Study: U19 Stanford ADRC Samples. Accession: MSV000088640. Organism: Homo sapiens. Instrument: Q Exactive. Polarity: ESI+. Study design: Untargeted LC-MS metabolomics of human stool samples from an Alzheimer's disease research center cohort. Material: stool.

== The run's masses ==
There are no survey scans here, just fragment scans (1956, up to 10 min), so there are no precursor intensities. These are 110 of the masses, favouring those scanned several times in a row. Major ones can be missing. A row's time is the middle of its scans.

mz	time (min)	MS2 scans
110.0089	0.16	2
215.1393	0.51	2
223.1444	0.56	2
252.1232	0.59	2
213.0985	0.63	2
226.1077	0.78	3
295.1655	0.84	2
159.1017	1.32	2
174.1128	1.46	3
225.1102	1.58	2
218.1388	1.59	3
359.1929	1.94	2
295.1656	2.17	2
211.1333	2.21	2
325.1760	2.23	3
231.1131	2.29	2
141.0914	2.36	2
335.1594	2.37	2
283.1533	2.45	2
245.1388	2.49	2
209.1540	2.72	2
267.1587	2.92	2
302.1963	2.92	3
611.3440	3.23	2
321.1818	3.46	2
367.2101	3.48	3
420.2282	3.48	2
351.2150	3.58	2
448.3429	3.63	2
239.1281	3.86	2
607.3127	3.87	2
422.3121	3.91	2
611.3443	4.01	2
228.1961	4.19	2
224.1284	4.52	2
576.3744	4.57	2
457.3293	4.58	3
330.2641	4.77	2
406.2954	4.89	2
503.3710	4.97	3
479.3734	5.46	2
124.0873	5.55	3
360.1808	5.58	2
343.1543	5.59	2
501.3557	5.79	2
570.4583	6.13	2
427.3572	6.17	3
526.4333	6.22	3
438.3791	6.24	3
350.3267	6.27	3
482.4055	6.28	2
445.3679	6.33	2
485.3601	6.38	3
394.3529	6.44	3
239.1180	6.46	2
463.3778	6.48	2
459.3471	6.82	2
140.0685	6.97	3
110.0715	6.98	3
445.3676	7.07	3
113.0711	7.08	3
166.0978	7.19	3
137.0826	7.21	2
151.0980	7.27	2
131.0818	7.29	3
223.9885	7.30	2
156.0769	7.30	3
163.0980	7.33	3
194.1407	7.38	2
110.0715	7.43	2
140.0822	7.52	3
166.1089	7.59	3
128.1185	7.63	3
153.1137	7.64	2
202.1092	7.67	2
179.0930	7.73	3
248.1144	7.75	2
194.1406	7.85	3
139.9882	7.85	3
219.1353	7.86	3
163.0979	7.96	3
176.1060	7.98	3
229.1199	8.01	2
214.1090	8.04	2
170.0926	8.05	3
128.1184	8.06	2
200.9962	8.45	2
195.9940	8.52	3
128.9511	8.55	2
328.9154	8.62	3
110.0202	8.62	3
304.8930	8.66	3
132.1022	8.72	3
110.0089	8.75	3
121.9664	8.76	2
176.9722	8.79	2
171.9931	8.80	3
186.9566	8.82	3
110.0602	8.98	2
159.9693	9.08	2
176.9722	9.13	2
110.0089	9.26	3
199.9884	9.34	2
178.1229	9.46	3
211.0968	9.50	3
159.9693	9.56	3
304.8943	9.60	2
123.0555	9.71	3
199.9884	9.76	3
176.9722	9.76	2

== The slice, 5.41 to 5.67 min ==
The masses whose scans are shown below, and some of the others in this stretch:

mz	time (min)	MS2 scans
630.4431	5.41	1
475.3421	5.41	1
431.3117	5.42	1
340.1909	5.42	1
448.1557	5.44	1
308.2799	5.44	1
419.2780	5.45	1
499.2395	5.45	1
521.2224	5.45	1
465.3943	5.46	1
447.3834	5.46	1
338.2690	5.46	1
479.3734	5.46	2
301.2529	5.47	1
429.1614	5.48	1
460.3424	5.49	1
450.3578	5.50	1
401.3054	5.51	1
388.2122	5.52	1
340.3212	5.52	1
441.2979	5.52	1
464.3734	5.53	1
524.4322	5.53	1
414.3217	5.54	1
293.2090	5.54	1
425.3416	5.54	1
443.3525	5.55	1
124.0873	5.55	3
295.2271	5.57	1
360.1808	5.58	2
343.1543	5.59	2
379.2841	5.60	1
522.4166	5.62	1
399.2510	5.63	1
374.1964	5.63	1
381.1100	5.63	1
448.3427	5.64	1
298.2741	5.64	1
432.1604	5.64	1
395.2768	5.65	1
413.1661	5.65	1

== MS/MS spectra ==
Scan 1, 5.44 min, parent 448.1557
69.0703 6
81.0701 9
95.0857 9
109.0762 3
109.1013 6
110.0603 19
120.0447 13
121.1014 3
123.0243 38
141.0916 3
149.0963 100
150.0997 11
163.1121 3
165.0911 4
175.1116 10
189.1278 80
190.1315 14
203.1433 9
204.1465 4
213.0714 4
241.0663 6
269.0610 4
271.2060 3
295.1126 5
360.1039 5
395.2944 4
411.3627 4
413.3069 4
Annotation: Tentative composition C26H23FNO5+. This scan alone may not settle the call.
Assigned peaks:
- 69.0703 C5H9+
- 81.0701 C6H9+
- 95.0857 C7H11+
- 109.1013 C8H13+
- 110.0603 C6H8NO+
- 120.0447 C7H6NO+
- 123.0243 C7H4FO+
- 149.0963 C10H13O+
- 165.0911 C10H13O2+
- 175.1116 C12H15O+
- 189.1278 C13H17O+
- 213.0714 C14H10FO+
- 241.0663 C15H10FO2+
- 360.1039 C22H15FNO3+

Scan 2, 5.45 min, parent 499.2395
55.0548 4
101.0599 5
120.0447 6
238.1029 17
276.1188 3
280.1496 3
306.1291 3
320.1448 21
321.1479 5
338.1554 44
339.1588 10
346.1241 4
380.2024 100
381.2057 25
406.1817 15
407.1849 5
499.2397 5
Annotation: Likely CC(C)c1c(C(=O)Nc2ccccc2)c(-c2ccccc2)c(-c2ccc(F)cc2)n1CCCCC(=O)O (C31H31FN2O3, [M+H]+). Class: Pyrroles.
Assigned peaks:
- 55.0548 C4H7+
- 101.0599 C5H9O2+ (piece *CCCCC(=O)O)
- 120.0447 C7H6NO+ (piece *C(=O)Nc1ccccc1)
- 238.1029 C16H13FN+
- 346.1241 C22H17FNO2+
- 499.2397 precursor
Structure candidates for C31H31FN2O3 [M+H]+, most likely first:
- CC(C)c1c(C(=O)Nc2ccccc2)c(-c2ccccc2)c(-c2ccc(F)cc2)n1CCCCC(=O)O (74%)
- not listed (26%)

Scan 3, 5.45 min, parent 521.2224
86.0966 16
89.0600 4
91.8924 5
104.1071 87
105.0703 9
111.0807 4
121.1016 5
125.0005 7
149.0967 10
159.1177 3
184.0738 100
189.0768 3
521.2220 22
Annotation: Appears at about the same time as scan 2, and together they fit one molecule, C31H31FN2O3, as [M+H]+ there and [M+Na]+ here. Without that clue: Fragments with one fitting formula: 149.0967 C10H13O+, 105.0703 C8H9+, 104.1071 C5H14NO+, 86.0966 C5H12N+. Possible markers: 104.1071 (choline). No confident formula. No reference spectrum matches.

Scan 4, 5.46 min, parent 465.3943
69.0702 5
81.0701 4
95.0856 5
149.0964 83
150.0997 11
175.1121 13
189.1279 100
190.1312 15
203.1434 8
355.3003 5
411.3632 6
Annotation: C29H53O4+; most likely C29H52O4 as [M+H]+. No structure assigned.
Assigned peaks:
- 69.0702 C5H9+
- 81.0701 C6H9+
- 95.0856 C7H11+
- 149.0964 C10H13O+
- 175.1121 C12H15O+
- 189.1279 C13H17O+
- 203.1434 C14H19O+
- 411.3632 C29H47O+

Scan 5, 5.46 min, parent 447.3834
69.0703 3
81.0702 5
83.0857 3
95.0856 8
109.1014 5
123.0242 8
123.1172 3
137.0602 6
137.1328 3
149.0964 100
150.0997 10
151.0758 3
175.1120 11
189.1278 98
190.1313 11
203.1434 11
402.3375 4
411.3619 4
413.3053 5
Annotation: Ion formula C29H51O3+; adduct and structure open. Class: Prenol lipids.
Assigned peaks:
- 81.0702 C6H9+
- 95.0856 C7H11+
- 109.1014 C8H13+
- 137.0602 C8H9O2+
- 149.0964 C10H13O+
- 175.1120 C12H15O+
- 189.1278 C13H17O+
- 203.1434 C14H19O+

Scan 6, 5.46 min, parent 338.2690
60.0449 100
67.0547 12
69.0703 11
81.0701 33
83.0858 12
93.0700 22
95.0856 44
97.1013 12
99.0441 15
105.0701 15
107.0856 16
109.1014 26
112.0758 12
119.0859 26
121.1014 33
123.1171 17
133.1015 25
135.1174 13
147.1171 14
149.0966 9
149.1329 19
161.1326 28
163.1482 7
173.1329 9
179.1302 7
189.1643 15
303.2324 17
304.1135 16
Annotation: Ion formula C20H36NO3+; adduct and structure open.
Assigned peaks:
- 67.0547 C5H7+
- 69.0703 C5H9+
- 81.0701 C6H9+
- 83.0858 C6H11+
- 93.0700 C7H9+
- 95.0856 C7H11+
- 97.1013 C7H13+
- 99.0441 C5H7O2+
- 105.0701 C8H9+
- 107.0856 C8H11+
- 109.1014 C8H13+
- 119.0859 C9H11+
- 121.1014 C9H13+
- 123.1171 C9H15+
- 133.1015 C10H13+
- 135.1174 C10H15+
- 147.1171 C11H15+
- 149.0966 C10H13O+
- 149.1329 C11H17+
- 161.1326 C12H17+
- 163.1482 C12H19+
- 173.1329 C13H17+
- 189.1643 C14H21+
- 303.2324 C20H31O2+

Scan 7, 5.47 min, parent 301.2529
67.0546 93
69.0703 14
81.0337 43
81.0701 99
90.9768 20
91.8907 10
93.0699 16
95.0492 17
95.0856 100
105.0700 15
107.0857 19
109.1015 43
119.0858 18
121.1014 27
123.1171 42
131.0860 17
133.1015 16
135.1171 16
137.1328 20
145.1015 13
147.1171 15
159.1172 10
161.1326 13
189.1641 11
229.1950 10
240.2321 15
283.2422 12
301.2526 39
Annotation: Ion formula C21H33O+; adduct and structure open.
Assigned peaks:
- 67.0546 C5H7+
- 69.0703 C5H9+
- 81.0337 C5H5O+
- 81.0701 C6H9+
- 93.0699 C7H9+
- 95.0492 C6H7O+
- 95.0856 C7H11+
- 105.0700 C8H9+
- 107.0857 C8H11+
- 109.1015 C8H13+
- 119.0858 C9H11+
- 121.1014 C9H13+
- 123.1171 C9H15+
- 131.0860 C10H11+
- 133.1015 C10H13+
- 135.1171 C10H15+
- 137.1328 C10H17+
- 145.1015 C11H13+
- 147.1171 C11H15+
- 159.1172 C12H15+
- 161.1326 C12H17+
- 189.1641 C14H21+
- 229.1950 C17H25+
- 283.2422 C21H31+
- 301.2526 precursor

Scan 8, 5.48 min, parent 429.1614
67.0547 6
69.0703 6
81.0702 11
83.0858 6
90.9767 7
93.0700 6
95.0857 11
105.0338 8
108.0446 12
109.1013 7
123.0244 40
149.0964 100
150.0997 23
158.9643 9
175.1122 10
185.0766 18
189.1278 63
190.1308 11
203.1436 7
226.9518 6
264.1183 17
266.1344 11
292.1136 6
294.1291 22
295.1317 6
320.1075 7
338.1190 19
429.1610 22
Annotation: Fragments with one fitting formula: 149.0964 C10H13O+, 109.1013 C8H13+, 108.0446 C6H6NO+, 95.0857 C7H11+, 93.0700 C7H9+, 83.0858 C6H11+, 81.0702 C6H9+, 69.0703 C5H9+, 67.0547 C5H7+. No confident formula. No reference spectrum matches.

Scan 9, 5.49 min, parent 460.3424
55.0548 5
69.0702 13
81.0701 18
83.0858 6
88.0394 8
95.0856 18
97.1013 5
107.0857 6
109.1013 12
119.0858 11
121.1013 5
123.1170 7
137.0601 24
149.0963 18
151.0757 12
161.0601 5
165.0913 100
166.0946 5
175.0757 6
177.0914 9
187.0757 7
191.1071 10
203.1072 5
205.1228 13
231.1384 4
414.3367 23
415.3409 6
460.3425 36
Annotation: Tentative composition C28H46NO4+.
Assigned peaks:
- 55.0548 C4H7+
- 69.0702 C5H9+
- 81.0701 C6H9+
- 83.0858 C6H11+
- 88.0394 C3H6NO2+
- 95.0856 C7H11+
- 97.1013 C7H13+
- 107.0857 C8H11+
- 109.1013 C8H13+
- 119.0858 C9H11+
- 121.1013 C9H13+
- 123.1170 C9H15+
- 137.0601 C8H9O2+
- 149.0963 C10H13O+
- 151.0757 C9H11O2+
- 161.0601 C10H9O2+
- 165.0913 C10H13O2+
- 175.0757 C11H11O2+
- 177.0914 C11H13O2+
- 187.0757 C12H11O2+
- 191.1071 C12H15O2+
- 203.1072 C13H15O2+
- 205.1228 C13H17O2+
- 231.1384 C15H19O2+
- 414.3367 C27H44NO2+
- 460.3425 precursor

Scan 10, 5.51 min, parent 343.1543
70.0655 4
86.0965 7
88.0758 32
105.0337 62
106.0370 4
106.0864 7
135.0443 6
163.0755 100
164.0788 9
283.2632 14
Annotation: Tentatively Di(propylene glycol) dibenzoate, CC(COCC(C)OC(=O)c1ccccc1)OC(=O)c1ccccc1 (C20H22O5, [M+H]+). Class: Benzene and substituted derivatives.
Assigned peaks:
- 105.0337 C7H5O+
- 135.0443 C8H7O2+
- 163.0755 C10H11O2+
Structure candidates for C20H22O5 [M+H]+, most likely first:
- Di(propylene glycol) dibenzoate, CC(COCC(C)OC(=O)c1ccccc1)OC(=O)c1ccccc1 (58%)
- 2-(2-benzoyloxypropoxy)propyl benzoate, CC(COC(=O)c1ccccc1)OCC(C)OC(=O)c1ccccc1 (11%)
- 3-(3-benzoyloxypropoxy)propyl benzoate, O=C(OCCCOCCCOC(=O)c1ccccc1)c1ccccc1 (10%)
- 2-(1-benzoyloxypropan-2-yloxy)propyl benzoate, CC(COC(=O)c1ccccc1)OC(C)COC(=O)c1ccccc1 (9%)
- not listed (12%)

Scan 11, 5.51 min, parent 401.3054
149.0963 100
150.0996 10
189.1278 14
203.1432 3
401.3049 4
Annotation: Ion formula C26H41O3+; adduct and structure open.
Assigned peaks:
- 149.0963 C10H13O+
- 189.1278 C13H17O+
- 401.3049 precursor

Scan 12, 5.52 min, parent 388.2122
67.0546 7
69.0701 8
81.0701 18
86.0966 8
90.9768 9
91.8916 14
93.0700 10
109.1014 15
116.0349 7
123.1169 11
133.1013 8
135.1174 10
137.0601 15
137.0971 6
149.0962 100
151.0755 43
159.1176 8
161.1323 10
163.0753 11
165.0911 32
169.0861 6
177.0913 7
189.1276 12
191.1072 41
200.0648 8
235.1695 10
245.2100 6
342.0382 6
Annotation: Ion formula C22H30NO5+; adduct and structure open.
Assigned peaks:
- 67.0546 C5H7+
- 69.0701 C5H9+
- 81.0701 C6H9+
- 86.0966 C5H12N+
- 93.0700 C7H9+
- 109.1014 C8H13+
- 116.0349 C4H6NO3+
- 123.1169 C9H15+
- 133.1013 C10H13+
- 135.1174 C10H15+
- 137.0601 C8H9O2+
- 137.0971 C9H13O+
- 149.0962 C10H13O+
- 151.0755 C9H11O2+
- 159.1176 C12H15+
- 161.1323 C12H17+
- 163.0753 C10H11O2+
- 165.0911 C10H13O2+
- 169.0861 C9H13O3+
- 177.0913 C11H13O2+
- 189.1276 C13H17O+
- 191.1072 C12H15O2+
- 235.1695 C15H23O2+

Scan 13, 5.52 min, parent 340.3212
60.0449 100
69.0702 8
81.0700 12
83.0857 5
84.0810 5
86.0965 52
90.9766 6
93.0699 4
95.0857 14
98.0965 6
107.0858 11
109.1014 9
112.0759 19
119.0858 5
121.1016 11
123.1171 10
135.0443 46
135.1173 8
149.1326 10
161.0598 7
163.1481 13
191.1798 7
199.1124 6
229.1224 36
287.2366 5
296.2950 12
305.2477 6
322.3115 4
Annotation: Tentative composition C21H42NO2+.
Assigned peaks:
- 60.0449 C2H6NO+
- 69.0702 C5H9+
- 81.0700 C6H9+
- 83.0857 C6H11+
- 84.0810 C5H10N+
- 86.0965 C5H12N+
- 93.0699 C7H9+
- 95.0857 C7H11+
- 98.0965 C6H12N+
- 107.0858 C8H11+
- 109.1014 C8H13+
- 112.0759 C6H10NO+
- 119.0858 C9H11+
- 121.1016 C9H13+
- 123.1171 C9H15+
- 135.1173 C10H15+
- 149.1326 C11H17+
- 163.1481 C12H19+
- 296.2950 C19H38NO+
- 322.3115 C21H40NO+

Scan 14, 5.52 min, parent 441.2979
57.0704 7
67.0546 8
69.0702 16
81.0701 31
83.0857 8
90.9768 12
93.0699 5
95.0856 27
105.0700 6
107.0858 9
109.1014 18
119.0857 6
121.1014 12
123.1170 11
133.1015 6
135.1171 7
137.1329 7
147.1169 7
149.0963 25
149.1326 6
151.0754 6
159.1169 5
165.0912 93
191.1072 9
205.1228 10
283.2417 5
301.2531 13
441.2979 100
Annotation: Tentative composition C26H42NaO4+.
Assigned peaks:
- 57.0704 C4H9+
- 67.0546 C5H7+
- 69.0702 C5H9+
- 81.0701 C6H9+
- 83.0857 C6H11+
- 93.0699 C7H9+
- 95.0856 C7H11+
- 105.0700 C8H9+
- 107.0858 C8H11+
- 109.1014 C8H13+
- 119.0857 C9H11+
- 121.1014 C9H13+
- 123.1170 C9H15+
- 133.1015 C10H13+
- 135.1171 C10H15+
- 137.1329 C10H17+
- 147.1169 C11H15+
- 149.0963 C10H13O+
- 149.1326 C11H17+
- 151.0754 C9H11O2+
- 159.1169 C12H15+
- 165.0912 C10H13O2+
- 191.1072 C12H15O2+
- 205.1228 C13H17O2+
- 283.2417 C21H31+
- 301.2531 C21H33O+
- 441.2979 precursor
Structure candidates for C26H42O4 [M+Na]+, most likely first:
- 11'-Carboxy-alpha-chromanol, Cc1c(C)c2c(c(C)c1O)CCC(C)(CCCC(C)CCCC(C)CCC(=O)O)O2 (29%)
- Cc1c(C)c2c(c(C)c1OCOCO)CCC(C)(C=CCC(C)CCCC(C)C)O2 (11%)
- not listed (60%)

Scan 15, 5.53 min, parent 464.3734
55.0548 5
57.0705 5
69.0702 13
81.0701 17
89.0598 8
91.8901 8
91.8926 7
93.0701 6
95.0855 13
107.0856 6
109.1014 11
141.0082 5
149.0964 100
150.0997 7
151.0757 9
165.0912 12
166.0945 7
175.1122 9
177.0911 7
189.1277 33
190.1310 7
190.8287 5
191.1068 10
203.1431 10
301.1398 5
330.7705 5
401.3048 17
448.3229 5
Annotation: C28H50NO4+; most likely C28H46O4 as [M+NH4]+. No structure assigned.
Assigned peaks:
- 55.0548 C4H7+
- 57.0705 C4H9+
- 69.0702 C5H9+
- 81.0701 C6H9+
- 93.0701 C7H9+
- 95.0855 C7H11+
- 107.0856 C8H11+
- 109.1014 C8H13+
- 149.0964 C10H13O+
- 151.0757 C9H11O2+
- 165.0912 C10H13O2+
- 175.1122 C12H15O+
- 177.0911 C11H13O2+
- 189.1277 C13H17O+
- 191.1068 C12H15O2+
- 203.1431 C14H19O+
- 401.3048 C26H41O3+

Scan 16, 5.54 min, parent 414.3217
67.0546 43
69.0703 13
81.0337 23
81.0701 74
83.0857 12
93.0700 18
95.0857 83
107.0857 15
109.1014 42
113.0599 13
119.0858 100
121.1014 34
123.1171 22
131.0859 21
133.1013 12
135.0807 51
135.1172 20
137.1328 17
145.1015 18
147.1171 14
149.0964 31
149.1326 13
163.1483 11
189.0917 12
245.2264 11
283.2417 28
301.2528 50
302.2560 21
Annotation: C23H44NO5+; most likely C23H40O5 as [M+NH4]+. No structure assigned.
Assigned peaks:
- 67.0546 C5H7+
- 69.0703 C5H9+
- 81.0337 C5H5O+
- 81.0701 C6H9+
- 83.0857 C6H11+
- 93.0700 C7H9+
- 95.0857 C7H11+
- 107.0857 C8H11+
- 109.1014 C8H13+
- 113.0599 C6H9O2+
- 119.0858 C9H11+
- 121.1014 C9H13+
- 123.1171 C9H15+
- 131.0859 C10H11+
- 133.1013 C10H13+
- 135.0807 C9H11O+
- 135.1172 C10H15+
- 137.1328 C10H17+
- 145.1015 C11H13+
- 147.1171 C11H15+
- 149.0964 C10H13O+
- 149.1326 C11H17+
- 163.1483 C12H19+
- 189.0917 C12H13O2+
- 283.2417 C21H31+
- 301.2528 C21H33O+

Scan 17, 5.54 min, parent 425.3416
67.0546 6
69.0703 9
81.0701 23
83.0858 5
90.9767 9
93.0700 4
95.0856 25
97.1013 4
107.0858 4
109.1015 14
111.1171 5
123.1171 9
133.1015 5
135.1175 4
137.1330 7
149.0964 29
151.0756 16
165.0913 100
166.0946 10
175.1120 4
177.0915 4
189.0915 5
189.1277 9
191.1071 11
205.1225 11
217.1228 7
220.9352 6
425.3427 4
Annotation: Ion formula C29H45O2+; adduct and structure open. Class: Prenol lipids.
Assigned peaks:
- 67.0546 C5H7+
- 69.0703 C5H9+
- 81.0701 C6H9+
- 83.0858 C6H11+
- 93.0700 C7H9+
- 95.0856 C7H11+
- 107.0858 C8H11+
- 109.1015 C8H13+
- 111.1171 C8H15+
- 123.1171 C9H15+
- 133.1015 C10H13+
- 135.1175 C10H15+
- 137.1330 C10H17+
- 149.0964 C10H13O+
- 151.0756 C9H11O2+
- 165.0913 C10H13O2+
- 177.0915 C11H13O2+
- 189.0915 C12H13O2+
- 189.1277 C13H17O+
- 191.1071 C12H15O2+
- 205.1225 C13H17O2+
- 217.1228 C14H17O2+
- 425.3427 precursor

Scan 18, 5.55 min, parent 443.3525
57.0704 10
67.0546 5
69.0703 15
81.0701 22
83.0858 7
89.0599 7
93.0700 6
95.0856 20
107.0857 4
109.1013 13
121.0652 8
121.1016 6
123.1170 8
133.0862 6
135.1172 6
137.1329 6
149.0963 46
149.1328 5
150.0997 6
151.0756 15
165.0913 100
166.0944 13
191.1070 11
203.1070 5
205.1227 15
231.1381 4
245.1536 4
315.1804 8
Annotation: Ion formula C29H47O3+; adduct and structure open. Class: Prenol lipids.
Assigned peaks:
- 57.0704 C4H9+
- 67.0546 C5H7+
- 69.0703 C5H9+
- 81.0701 C6H9+
- 83.0858 C6H11+
- 93.0700 C7H9+
- 95.0856 C7H11+
- 107.0857 C8H11+
- 109.1013 C8H13+
- 121.0652 C8H9O+
- 121.1016 C9H13+
- 123.1170 C9H15+
- 135.1172 C10H15+
- 137.1329 C10H17+
- 149.0963 C10H13O+
- 149.1328 C11H17+
- 151.0756 C9H11O2+
- 165.0913 C10H13O2+
- 191.1070 C12H15O2+
- 203.1070 C13H15O2+
- 205.1227 C13H17O2+
- 245.1536 C16H21O2+
Structure candidates, most likely first:
- 13'-carboxy-alpha-tocopherol, Cc1c(C)c2c(c(C)c1O)CCC(C)(CCCC(C)CCCC(C)CCCC(C)C(=O)O)O2 as [M+H-H2O]+ (14%)
- CC(C)=CCCC(C)=CCCC(C)=CCCC(C)(O)CCc1c(C)c(O)c(C)c(C)c1O as [M+H]+ (13%)
- not listed (73%)

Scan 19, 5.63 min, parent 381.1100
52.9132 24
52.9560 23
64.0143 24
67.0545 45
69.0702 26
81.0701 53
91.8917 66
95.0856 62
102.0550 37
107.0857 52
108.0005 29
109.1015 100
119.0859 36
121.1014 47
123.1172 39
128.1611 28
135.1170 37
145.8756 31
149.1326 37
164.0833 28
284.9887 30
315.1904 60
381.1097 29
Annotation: Comes out with scan 10, and the two masses fit one molecule, C20H22O5, as [M+H]+ there and [M+K]+ here. Going by this scan only: Fragments with one fitting formula: 149.1326 C11H17+, 135.1170 C10H15+, 123.1172 C9H15+, 121.1014 C9H13+, 119.0859 C9H11+, 109.1015 C8H13+, 107.0857 C8H11+, 102.0550 C4H8NO2+, 95.0856 C7H11+, 81.0701 C6H9+, 69.0702 C5H9+, 67.0545 C5H7+. No confident formula. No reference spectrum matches.

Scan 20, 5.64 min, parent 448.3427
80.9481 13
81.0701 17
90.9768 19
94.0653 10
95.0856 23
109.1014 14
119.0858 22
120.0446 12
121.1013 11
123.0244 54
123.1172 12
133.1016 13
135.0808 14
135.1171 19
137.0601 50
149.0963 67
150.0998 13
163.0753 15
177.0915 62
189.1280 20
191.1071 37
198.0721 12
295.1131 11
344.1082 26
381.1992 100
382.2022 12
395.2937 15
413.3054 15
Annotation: Tentative composition C27H46NO4+.
Assigned peaks:
- 81.0701 C6H9+
- 95.0856 C7H11+
- 109.1014 C8H13+
- 119.0858 C9H11+
- 121.1013 C9H13+
- 123.1172 C9H15+
- 133.1016 C10H13+
- 135.0808 C9H11O+
- 135.1171 C10H15+
- 137.0601 C8H9O2+
- 149.0963 C10H13O+
- 163.0753 C10H11O2+
- 177.0915 C11H13O2+
- 189.1280 C13H17O+
- 191.1071 C12H15O2+
- 395.2937 C27H39O2+
- 413.3054 C27H41O3+

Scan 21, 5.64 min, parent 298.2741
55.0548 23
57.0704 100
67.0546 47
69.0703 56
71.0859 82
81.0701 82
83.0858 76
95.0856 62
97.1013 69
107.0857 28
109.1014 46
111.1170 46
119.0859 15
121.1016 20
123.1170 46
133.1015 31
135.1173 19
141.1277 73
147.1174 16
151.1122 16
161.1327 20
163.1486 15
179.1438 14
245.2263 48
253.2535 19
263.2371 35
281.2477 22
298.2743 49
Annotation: Ion formula C18H36NO2+; adduct and structure open. Class: Fatty Acyls.
Assigned peaks:
- 55.0548 C4H7+
- 57.0704 C4H9+
- 67.0546 C5H7+
- 69.0703 C5H9+
- 71.0859 C5H11+
- 81.0701 C6H9+
- 83.0858 C6H11+
- 95.0856 C7H11+
- 97.1013 C7H13+
- 107.0857 C8H11+
- 109.1014 C8H13+
- 111.1170 C8H15+
- 119.0859 C9H11+
- 121.1016 C9H13+
- 123.1170 C9H15+
- 133.1015 C10H13+
- 135.1173 C10H15+
- 141.1277 C9H17O+
- 147.1174 C11H15+
- 151.1122 C10H15O+
- 161.1327 C12H17+
- 163.1486 C12H19+
- 245.2263 C18H29+
- 253.2535 C17H33O+
- 263.2371 C18H31O+
- 281.2477 C18H33O2+
- 298.2743 precursor

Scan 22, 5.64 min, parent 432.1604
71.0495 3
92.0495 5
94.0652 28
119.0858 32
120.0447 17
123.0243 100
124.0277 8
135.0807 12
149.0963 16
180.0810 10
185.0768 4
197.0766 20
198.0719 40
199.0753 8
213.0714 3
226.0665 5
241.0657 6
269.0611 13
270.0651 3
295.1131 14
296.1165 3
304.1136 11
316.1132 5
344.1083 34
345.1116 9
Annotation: Tentative composition C26H23FNO4+.
Assigned peaks:
- 92.0495 C6H6N+
- 94.0652 C6H8N+
- 119.0858 C9H11+
- 120.0447 C7H6NO+
- 123.0243 C7H4FO+
- 135.0807 C9H11O+
- 149.0963 C10H13O+
- 180.0810 C13H10N+
- 185.0768 C13H10F+
- 197.0766 C14H10F+
- 198.0719 C13H9FN+
- 226.0665 C14H9FNO+
Structure candidates, most likely first:
- CC(C)C(=O)C1(C(=O)Nc2ccccc2)OC1(C(=O)c1ccc(F)cc1)c1ccccc1 as [M+H]+ (27%)
- CC(C)C1(O)OC(O)(c2ccc(F)cc2)C2(c3ccccc3)OC12C(=O)Nc1ccccc1 as [M+H-H2O]+ (4%)
- not listed (69%)

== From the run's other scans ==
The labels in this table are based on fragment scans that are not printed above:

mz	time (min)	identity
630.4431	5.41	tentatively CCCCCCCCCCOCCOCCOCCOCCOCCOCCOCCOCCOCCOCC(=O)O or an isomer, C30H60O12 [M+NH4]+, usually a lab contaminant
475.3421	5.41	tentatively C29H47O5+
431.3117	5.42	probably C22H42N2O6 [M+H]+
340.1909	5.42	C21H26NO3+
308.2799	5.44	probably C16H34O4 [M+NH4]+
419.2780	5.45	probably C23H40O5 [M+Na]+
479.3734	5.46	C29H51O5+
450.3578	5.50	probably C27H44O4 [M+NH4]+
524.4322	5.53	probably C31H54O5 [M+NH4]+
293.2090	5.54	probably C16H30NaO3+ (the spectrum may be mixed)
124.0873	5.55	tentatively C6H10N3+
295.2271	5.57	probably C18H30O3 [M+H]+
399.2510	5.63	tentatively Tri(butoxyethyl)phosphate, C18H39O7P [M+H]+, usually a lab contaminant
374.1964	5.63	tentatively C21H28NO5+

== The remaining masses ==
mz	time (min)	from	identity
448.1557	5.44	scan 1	tentatively C26H23FNO5+
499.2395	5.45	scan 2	likely CC(C)c1c(C(=O)Nc2ccccc2)c(-c2ccccc2)c(-c2ccc(F)cc2)n1CCCCC(=O)O, C31H31FN2O3 [M+H]+
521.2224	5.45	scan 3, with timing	probably [M+Na]+ of the molecule that gives 499.2395 (C31H31FN2O3)
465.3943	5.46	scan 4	probably C29H52O4 [M+H]+
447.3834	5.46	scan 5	C29H51O3+
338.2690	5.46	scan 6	C20H36NO3+
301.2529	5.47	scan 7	C21H33O+
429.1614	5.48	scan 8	unknown
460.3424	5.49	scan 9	tentatively C28H46NO4+
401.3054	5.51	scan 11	C26H41O3+
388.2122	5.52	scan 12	C22H30NO5+
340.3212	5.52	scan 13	tentatively C21H42NO2+
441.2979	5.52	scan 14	tentatively C26H42NaO4+
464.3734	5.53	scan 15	probably C28H46O4 [M+NH4]+
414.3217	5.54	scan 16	probably C23H40O5 [M+NH4]+
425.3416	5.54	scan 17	C29H45O2+
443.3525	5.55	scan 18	C29H47O3+
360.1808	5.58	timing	probably [M+NH4]+ of the molecule that gives 343.1543 (tentatively Di(propylene glycol) dibenzoate), usually a lab contaminant
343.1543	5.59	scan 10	tentatively Di(propylene glycol) dibenzoate, C20H22O5 [M+H]+, usually a lab contaminant
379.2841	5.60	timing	probably [M+H-H2O]+ of the molecule that gives 414.3217 (C23H40O5)
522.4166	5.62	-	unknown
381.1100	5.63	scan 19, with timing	probably [M+K]+ of the molecule that gives 343.1543 (tentatively Di(propylene glycol) dibenzoate), usually a lab contaminant
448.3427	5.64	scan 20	tentatively C27H46NO4+
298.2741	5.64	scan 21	C18H36NO2+
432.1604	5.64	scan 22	tentatively C26H23FNO4+
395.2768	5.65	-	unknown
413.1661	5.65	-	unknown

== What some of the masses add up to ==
- At 5.45 min, 2 masses probably come from one molecule, likely CC(C)c1c(C(=O)Nc2ccccc2)c(-c2ccccc2)c(-c2ccc(F)cc2)n1CCCCC(=O)O (C31H31FN2O3): 499.2395 [M+H]+ and 521.2224 [M+Na]+.
- At 5.54 min, 2 masses probably come from one molecule, C23H40O5: 414.3217 [M+NH4]+ and 379.2841 [M+H-H2O]+.
- At 5.59 min, 3 masses probably come from one molecule, tentatively Di(propylene glycol) dibenzoate (C20H22O5), usually a lab contaminant: 343.1543 [M+H]+, 360.1808 [M+NH4]+ and 381.1100 [M+K]+.